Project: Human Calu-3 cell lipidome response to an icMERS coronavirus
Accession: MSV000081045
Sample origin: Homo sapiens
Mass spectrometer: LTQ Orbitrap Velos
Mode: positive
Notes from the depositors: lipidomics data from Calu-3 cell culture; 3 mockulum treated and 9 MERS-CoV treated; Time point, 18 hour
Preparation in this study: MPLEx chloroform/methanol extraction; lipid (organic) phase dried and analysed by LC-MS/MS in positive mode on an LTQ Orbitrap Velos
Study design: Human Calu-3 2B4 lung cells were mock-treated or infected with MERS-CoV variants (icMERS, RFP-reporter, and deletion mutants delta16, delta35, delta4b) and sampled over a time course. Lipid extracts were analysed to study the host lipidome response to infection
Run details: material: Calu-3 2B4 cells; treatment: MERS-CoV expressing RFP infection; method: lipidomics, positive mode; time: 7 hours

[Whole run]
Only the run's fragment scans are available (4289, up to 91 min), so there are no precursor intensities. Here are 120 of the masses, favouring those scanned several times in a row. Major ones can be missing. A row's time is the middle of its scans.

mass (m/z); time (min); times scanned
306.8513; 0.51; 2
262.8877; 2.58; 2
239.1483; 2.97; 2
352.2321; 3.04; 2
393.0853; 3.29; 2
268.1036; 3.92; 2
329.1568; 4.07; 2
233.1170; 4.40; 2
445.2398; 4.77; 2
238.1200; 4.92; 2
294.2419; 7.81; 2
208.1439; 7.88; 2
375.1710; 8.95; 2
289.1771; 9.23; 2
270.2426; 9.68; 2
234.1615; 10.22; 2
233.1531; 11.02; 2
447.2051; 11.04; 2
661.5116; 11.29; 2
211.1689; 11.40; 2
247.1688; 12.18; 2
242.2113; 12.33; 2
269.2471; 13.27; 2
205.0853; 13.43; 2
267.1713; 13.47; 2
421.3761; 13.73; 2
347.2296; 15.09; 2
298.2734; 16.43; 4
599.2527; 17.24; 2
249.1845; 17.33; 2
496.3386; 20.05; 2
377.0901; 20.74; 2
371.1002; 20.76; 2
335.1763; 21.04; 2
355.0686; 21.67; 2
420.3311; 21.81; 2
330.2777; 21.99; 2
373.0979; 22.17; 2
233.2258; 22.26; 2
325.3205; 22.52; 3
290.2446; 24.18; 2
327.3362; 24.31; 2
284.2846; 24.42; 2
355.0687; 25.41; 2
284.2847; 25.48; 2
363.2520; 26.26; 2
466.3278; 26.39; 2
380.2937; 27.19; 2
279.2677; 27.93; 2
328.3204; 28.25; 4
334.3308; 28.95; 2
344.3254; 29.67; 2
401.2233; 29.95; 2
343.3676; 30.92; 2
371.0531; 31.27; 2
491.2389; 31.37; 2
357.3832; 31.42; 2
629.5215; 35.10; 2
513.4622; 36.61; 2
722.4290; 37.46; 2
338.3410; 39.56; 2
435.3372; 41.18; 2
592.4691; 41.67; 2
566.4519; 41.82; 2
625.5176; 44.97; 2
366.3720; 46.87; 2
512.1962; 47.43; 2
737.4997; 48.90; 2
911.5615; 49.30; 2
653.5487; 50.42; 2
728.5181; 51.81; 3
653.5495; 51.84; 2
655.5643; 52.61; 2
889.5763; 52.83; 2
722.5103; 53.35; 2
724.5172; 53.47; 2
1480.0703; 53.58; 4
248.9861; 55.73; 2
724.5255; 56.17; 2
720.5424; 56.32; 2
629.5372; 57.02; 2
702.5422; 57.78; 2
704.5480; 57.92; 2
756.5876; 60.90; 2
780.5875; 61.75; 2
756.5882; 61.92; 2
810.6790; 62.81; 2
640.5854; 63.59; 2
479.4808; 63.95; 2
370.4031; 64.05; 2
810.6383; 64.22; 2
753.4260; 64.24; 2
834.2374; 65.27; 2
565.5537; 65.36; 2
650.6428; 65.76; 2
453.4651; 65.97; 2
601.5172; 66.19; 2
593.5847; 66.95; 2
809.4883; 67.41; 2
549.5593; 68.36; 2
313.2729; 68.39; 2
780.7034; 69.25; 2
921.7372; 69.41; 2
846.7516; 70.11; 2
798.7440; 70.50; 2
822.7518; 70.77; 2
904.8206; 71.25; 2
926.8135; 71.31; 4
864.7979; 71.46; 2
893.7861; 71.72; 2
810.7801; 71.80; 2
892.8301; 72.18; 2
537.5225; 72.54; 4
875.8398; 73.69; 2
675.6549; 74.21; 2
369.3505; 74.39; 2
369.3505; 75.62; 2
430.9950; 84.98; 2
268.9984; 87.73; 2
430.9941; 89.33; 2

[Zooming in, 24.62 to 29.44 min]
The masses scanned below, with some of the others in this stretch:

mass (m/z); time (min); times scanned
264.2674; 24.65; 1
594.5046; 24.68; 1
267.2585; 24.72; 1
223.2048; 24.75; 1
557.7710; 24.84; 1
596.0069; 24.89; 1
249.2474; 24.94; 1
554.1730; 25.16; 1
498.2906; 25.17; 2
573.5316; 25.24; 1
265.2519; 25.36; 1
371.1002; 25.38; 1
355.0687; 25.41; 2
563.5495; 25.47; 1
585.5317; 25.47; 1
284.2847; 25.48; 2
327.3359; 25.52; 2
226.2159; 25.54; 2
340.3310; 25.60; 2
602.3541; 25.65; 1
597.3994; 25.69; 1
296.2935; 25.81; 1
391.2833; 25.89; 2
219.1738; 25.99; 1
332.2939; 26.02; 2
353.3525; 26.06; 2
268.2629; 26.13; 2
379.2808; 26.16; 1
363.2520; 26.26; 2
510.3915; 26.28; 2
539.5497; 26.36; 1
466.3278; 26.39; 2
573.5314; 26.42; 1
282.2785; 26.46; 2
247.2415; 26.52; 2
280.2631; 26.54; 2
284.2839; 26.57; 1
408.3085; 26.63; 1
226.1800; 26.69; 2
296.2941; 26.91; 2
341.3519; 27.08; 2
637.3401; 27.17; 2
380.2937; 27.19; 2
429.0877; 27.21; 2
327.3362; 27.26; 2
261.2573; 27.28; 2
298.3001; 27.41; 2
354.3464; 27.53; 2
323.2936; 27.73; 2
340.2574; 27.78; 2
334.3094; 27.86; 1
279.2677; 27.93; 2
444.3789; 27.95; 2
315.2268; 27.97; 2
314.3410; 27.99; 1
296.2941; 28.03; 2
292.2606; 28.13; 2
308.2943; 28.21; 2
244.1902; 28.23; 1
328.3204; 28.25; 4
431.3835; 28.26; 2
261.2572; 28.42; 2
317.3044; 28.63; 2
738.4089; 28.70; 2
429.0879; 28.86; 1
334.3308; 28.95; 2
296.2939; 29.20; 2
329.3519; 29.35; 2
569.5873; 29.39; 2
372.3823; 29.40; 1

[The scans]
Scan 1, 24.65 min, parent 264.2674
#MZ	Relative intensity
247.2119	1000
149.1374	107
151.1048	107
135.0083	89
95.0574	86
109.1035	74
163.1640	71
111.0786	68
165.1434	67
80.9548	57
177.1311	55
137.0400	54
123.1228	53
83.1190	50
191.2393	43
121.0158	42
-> Tentative composition C18H34N+. Another ion of the same compound would help confirm this. Much of the strong signal is not assigned to this ion.

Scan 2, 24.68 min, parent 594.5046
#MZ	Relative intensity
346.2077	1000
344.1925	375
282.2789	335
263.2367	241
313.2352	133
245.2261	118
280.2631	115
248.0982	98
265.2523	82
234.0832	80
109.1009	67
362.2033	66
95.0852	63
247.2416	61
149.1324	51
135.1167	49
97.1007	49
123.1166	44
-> Fragments with one fitting formula: 149.1324 C11H17+, 109.1009 C8H13+, 95.0852 C7H11+. No formula scored well. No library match.

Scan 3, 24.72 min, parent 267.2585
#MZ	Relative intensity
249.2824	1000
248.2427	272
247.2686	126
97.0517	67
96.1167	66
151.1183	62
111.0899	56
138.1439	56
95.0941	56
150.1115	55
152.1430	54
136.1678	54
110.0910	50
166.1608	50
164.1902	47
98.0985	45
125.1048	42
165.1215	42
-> No formula scored well. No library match.

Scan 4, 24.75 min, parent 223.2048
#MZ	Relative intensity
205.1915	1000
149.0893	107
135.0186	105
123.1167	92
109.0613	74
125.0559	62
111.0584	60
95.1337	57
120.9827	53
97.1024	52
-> Tentative composition C15H27O+.

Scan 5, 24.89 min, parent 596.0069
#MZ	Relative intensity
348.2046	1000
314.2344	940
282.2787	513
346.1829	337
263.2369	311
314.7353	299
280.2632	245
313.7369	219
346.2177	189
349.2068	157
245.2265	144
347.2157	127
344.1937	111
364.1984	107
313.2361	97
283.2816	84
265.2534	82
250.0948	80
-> No formula scored well. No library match.

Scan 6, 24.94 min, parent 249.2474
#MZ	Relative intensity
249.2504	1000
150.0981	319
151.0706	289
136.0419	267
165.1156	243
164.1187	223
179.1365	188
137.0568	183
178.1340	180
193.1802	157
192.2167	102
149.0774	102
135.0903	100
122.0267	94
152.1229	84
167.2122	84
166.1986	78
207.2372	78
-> Losses from the precursor: C2H2O to 207.2372. No formula scored well. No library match.

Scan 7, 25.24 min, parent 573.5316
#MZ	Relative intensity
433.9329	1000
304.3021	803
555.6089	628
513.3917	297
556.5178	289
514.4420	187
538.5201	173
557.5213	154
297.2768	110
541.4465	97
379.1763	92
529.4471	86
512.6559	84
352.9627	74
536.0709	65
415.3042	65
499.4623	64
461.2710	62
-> The ion is C35H70N2NaO2+. Another ion of the same compound would help confirm this.

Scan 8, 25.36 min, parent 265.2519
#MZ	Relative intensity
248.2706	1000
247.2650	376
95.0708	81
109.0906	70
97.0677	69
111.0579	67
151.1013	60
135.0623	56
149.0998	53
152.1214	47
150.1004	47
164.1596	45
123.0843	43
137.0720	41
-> Tentative composition C18H33O+. This scan alone may not settle the call.

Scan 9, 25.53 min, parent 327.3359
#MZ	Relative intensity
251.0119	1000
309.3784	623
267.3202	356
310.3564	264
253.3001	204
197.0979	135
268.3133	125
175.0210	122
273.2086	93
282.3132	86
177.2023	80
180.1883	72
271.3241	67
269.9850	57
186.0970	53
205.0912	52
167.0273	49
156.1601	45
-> The ion is C20H43N2O+. This scan alone may not settle the call.

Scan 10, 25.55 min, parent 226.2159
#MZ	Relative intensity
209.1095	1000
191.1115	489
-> The ion is C14H28NO+. This scan alone may not settle the call. Much of the strong signal is not assigned to this ion.

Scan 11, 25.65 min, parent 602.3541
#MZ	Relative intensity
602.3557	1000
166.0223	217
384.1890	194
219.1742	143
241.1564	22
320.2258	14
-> [M+Na]+ of C34H49N3O5, probably Cn1c(=O)n(Cc2cc(C(C)(C)C)c(O)c(C(C)(C)C)c2)c(=O)n(Cc2cc(C(C)(C)C)c(O)c(C(C)(C)C)c2)c1=O.
Annotated peaks:
166.0223: C4H5N3NaO3+
219.1742: C15H23O+ from *Cc1cc(C(C)(C)C)c(O)c(C(C)(C)C)c1
241.1564: C15H22NaO+
384.1890: C19H27N3NaO4+
602.3557: precursor
Structure candidates for C34H49N3O5 [M+Na]+, most likely first:
Cn1c(=O)n(Cc2cc(C(C)(C)C)c(O)c(C(C)(C)C)c2)c(=O)n(Cc2cc(C(C)(C)C)c(O)c(C(C)(C)C)c2)c1=O: 0.77
other: 0.23

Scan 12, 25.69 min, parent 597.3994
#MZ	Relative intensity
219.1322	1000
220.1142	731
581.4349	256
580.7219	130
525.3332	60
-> Appears at about the same time as scan 11, and the two masses fit one molecule, C34H49N3O5, as [M+Na]+ there and [M+NH4]+ here. The ion is then C34H53N4O5+.

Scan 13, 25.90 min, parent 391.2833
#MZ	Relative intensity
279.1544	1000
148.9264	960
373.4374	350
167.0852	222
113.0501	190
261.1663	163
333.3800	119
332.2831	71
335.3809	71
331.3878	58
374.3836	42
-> Tentative composition C24H39O4+. Much of the strong signal is not assigned to this ion.

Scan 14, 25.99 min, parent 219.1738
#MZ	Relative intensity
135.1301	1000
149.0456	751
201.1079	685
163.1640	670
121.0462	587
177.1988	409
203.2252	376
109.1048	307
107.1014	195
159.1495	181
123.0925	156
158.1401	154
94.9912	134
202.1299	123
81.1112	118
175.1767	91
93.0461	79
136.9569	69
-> No formula scored well. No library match.

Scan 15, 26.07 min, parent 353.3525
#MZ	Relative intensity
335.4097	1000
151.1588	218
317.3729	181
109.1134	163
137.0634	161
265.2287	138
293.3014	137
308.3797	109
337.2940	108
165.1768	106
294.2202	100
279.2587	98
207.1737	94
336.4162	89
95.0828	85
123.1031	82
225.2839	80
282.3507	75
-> Tentative composition C22H45N2O+. This scan alone may not settle the call.

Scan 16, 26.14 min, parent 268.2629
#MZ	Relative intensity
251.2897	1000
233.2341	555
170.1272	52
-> The ion is C17H34NO+. This scan alone may not settle the call. Much of the strong signal is not assigned to this ion.

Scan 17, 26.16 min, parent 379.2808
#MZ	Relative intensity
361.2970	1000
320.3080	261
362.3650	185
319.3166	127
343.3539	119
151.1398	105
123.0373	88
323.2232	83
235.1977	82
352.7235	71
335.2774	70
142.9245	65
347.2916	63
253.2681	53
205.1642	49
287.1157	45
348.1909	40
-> The ion is C21H40NaO4+. Another ion of the same compound would help confirm this.

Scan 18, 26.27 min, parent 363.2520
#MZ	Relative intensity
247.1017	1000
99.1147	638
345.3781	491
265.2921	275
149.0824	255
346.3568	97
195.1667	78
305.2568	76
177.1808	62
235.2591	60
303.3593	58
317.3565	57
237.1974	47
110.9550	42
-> The ion is C22H35O4+. This scan alone may not settle the call. Much of the strong signal is not assigned to this ion.

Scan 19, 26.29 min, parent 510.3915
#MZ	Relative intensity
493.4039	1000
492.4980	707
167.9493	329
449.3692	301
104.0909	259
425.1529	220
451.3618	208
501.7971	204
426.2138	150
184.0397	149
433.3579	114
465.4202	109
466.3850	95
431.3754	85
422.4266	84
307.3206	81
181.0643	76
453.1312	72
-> The ion is C26H57NO6P+. This scan alone may not settle the call.

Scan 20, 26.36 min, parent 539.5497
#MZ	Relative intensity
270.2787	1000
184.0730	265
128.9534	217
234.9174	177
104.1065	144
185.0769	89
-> Tentative composition C34H71N2O2+.
Annotated peaks:
104.1065: C5H14NO+
270.2787: C17H36NO+

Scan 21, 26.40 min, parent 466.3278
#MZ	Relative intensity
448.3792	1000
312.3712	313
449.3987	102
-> The ion is C23H49NO6P+. This scan alone may not settle the call. Much of the strong signal is not assigned to this ion.

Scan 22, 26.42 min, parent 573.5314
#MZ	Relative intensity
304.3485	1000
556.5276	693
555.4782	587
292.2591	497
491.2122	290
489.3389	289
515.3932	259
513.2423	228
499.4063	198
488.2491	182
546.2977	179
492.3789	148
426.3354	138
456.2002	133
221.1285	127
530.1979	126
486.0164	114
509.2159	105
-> The ion is C35H70N2NaO2+. Another ion of the same compound would help confirm this. Much of the strong signal is not assigned to this ion.

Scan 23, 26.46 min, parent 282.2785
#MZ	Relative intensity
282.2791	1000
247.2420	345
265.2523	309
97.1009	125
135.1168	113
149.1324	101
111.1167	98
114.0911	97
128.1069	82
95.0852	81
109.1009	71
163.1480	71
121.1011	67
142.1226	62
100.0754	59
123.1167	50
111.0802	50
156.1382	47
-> A weak lead: FA 18:1 amide, C18H35NO, [M+H]+.
Annotated peaks:
95.0852: C7H11+
97.1009: C7H13+
100.0754: C5H10NO+
109.1009: C8H13+
111.0802: C7H11O+
111.1167: C8H15+
114.0911: C6H12NO+
121.1011: C9H13+
123.1167: C9H15+
128.1069: C7H14NO+
135.1168: C10H15+
142.1226: C8H16NO+
149.1324: C11H17+
156.1382: C9H18NO+
247.2420: C18H31+ (H2O + NH3 lost)
265.2523: C18H33O+ (NH3 lost)
282.2791: precursor

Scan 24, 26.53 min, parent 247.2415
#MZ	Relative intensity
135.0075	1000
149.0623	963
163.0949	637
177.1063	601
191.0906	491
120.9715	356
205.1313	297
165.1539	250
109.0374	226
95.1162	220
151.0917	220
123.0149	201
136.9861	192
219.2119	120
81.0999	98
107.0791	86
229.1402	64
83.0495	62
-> The ion is C18H31+. This scan alone may not settle the call. Much of the strong signal is not assigned to this ion.

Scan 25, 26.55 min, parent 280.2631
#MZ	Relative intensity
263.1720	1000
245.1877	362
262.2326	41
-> The ion is C18H34NO+. This scan alone may not settle the call. Much of the strong signal is not assigned to this ion.

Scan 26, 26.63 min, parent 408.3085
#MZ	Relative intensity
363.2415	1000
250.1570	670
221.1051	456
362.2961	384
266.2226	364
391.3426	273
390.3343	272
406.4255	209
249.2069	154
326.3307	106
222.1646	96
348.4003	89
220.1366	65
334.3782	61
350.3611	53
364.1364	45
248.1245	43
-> Candidate ion formulas, none certain: C24H42NO4+ 0.20. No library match.

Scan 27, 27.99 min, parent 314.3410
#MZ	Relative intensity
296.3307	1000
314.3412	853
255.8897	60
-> The ion is C20H44NO+.
Annotated peaks:
296.3307: C20H42N+ (H2O lost)
314.3412: precursor

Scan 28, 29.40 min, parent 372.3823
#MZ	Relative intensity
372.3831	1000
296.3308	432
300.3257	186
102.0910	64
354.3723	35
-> Likely formula C23H49NO2 ([M+H]+, ion C23H50NO2+).
Annotated peaks:
102.0910: C5H12NO+
296.3308: C20H42N+ (C3H8O2 lost)
300.3257: C19H42NO+ (C4H8O lost)
354.3723: C23H48NO+ (H2O lost)
372.3831: precursor

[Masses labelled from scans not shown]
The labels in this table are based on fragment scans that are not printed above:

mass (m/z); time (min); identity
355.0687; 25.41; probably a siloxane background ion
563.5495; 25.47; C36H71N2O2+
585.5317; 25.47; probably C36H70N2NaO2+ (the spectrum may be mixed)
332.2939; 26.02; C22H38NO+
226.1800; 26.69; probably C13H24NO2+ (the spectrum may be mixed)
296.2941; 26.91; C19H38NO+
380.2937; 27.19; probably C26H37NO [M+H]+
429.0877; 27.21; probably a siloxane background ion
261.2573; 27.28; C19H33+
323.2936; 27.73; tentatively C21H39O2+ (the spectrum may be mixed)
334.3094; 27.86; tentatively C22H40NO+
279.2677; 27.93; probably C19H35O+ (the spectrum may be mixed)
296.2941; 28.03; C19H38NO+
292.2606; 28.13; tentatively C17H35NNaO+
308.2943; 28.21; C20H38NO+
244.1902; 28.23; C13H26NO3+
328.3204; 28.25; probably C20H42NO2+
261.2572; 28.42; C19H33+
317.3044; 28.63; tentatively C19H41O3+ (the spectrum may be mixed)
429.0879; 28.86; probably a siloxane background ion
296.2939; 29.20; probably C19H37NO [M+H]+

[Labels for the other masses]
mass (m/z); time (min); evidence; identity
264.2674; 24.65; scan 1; tentatively C18H34N+ (the spectrum may be mixed)
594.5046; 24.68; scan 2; unknown
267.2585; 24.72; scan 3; unknown
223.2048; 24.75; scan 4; tentatively C15H27O+
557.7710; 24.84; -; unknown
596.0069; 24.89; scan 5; unknown
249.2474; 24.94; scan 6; unknown
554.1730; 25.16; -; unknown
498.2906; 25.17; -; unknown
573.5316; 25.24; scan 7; probably C35H70N2NaO2+
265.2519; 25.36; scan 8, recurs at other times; tentatively C18H33O+ (perhaps background, or a peak's tail)
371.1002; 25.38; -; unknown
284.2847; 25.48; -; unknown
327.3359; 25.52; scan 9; probably C20H43N2O+
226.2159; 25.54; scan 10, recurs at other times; probably C14H28NO+ (the spectrum may be mixed) (perhaps background, or a peak's tail)
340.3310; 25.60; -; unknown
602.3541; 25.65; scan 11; likely Cn1c(=O)n(Cc2cc(C(C)(C)C)c(O)c(C(C)(C)C)c2)c(=O)n(Cc2cc(C(C)(C)C)c(O)c(C(C)(C)C)c2)c1=O, C34H49N3O5 [M+Na]+, usually a lab contaminant
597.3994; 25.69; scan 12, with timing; probably [M+NH4]+ of the molecule that gives 602.3541 (C34H49N3O5), usually a lab contaminant
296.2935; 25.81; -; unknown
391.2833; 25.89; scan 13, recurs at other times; tentatively C24H39O4+ (the spectrum may be mixed) (perhaps background, or a peak's tail)
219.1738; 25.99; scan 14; unknown
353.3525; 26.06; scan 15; tentatively C22H45N2O+
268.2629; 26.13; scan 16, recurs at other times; probably C17H34NO+ (the spectrum may be mixed) (perhaps background, or a peak's tail)
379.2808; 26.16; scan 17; probably C21H40NaO4+
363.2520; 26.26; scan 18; probably C22H35O4+ (the spectrum may be mixed)
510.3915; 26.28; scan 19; probably C26H57NO6P+
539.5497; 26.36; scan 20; tentatively C34H71N2O2+
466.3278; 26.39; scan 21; probably C23H49NO6P+ (the spectrum may be mixed)
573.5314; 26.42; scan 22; probably C35H70N2NaO2+ (the spectrum may be mixed)
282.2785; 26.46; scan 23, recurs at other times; tentatively FA 18:1 amide, C18H35NO [M+H]+, usually a lab contaminant (perhaps background, or a peak's tail)
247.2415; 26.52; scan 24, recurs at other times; probably C18H31+ (the spectrum may be mixed) (perhaps background, or a peak's tail)
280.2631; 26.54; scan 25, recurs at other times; probably C18H34NO+ (the spectrum may be mixed) (perhaps background, or a peak's tail)
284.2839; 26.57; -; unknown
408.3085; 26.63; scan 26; unknown
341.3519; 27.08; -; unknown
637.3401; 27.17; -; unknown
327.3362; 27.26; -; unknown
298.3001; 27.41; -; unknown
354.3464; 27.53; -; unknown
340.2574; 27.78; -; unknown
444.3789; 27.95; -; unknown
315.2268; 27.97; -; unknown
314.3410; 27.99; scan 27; C20H44NO+
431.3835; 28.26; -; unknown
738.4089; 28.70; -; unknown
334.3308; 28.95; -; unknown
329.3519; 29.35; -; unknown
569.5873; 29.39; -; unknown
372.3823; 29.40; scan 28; probably C23H49NO2 [M+H]+

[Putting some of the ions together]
- At 25.65 min, 2 masses probably come from one molecule, likely Cn1c(=O)n(Cc2cc(C(C)(C)C)c(O)c(C(C)(C)C)c2)c(=O)n(Cc2cc(C(C)(C)C)c(O)c(C(C)(C)C)c2)c1=O (C34H49N3O5), usually a lab contaminant: 602.3541 [M+Na]+ and 597.3994 [M+NH4]+.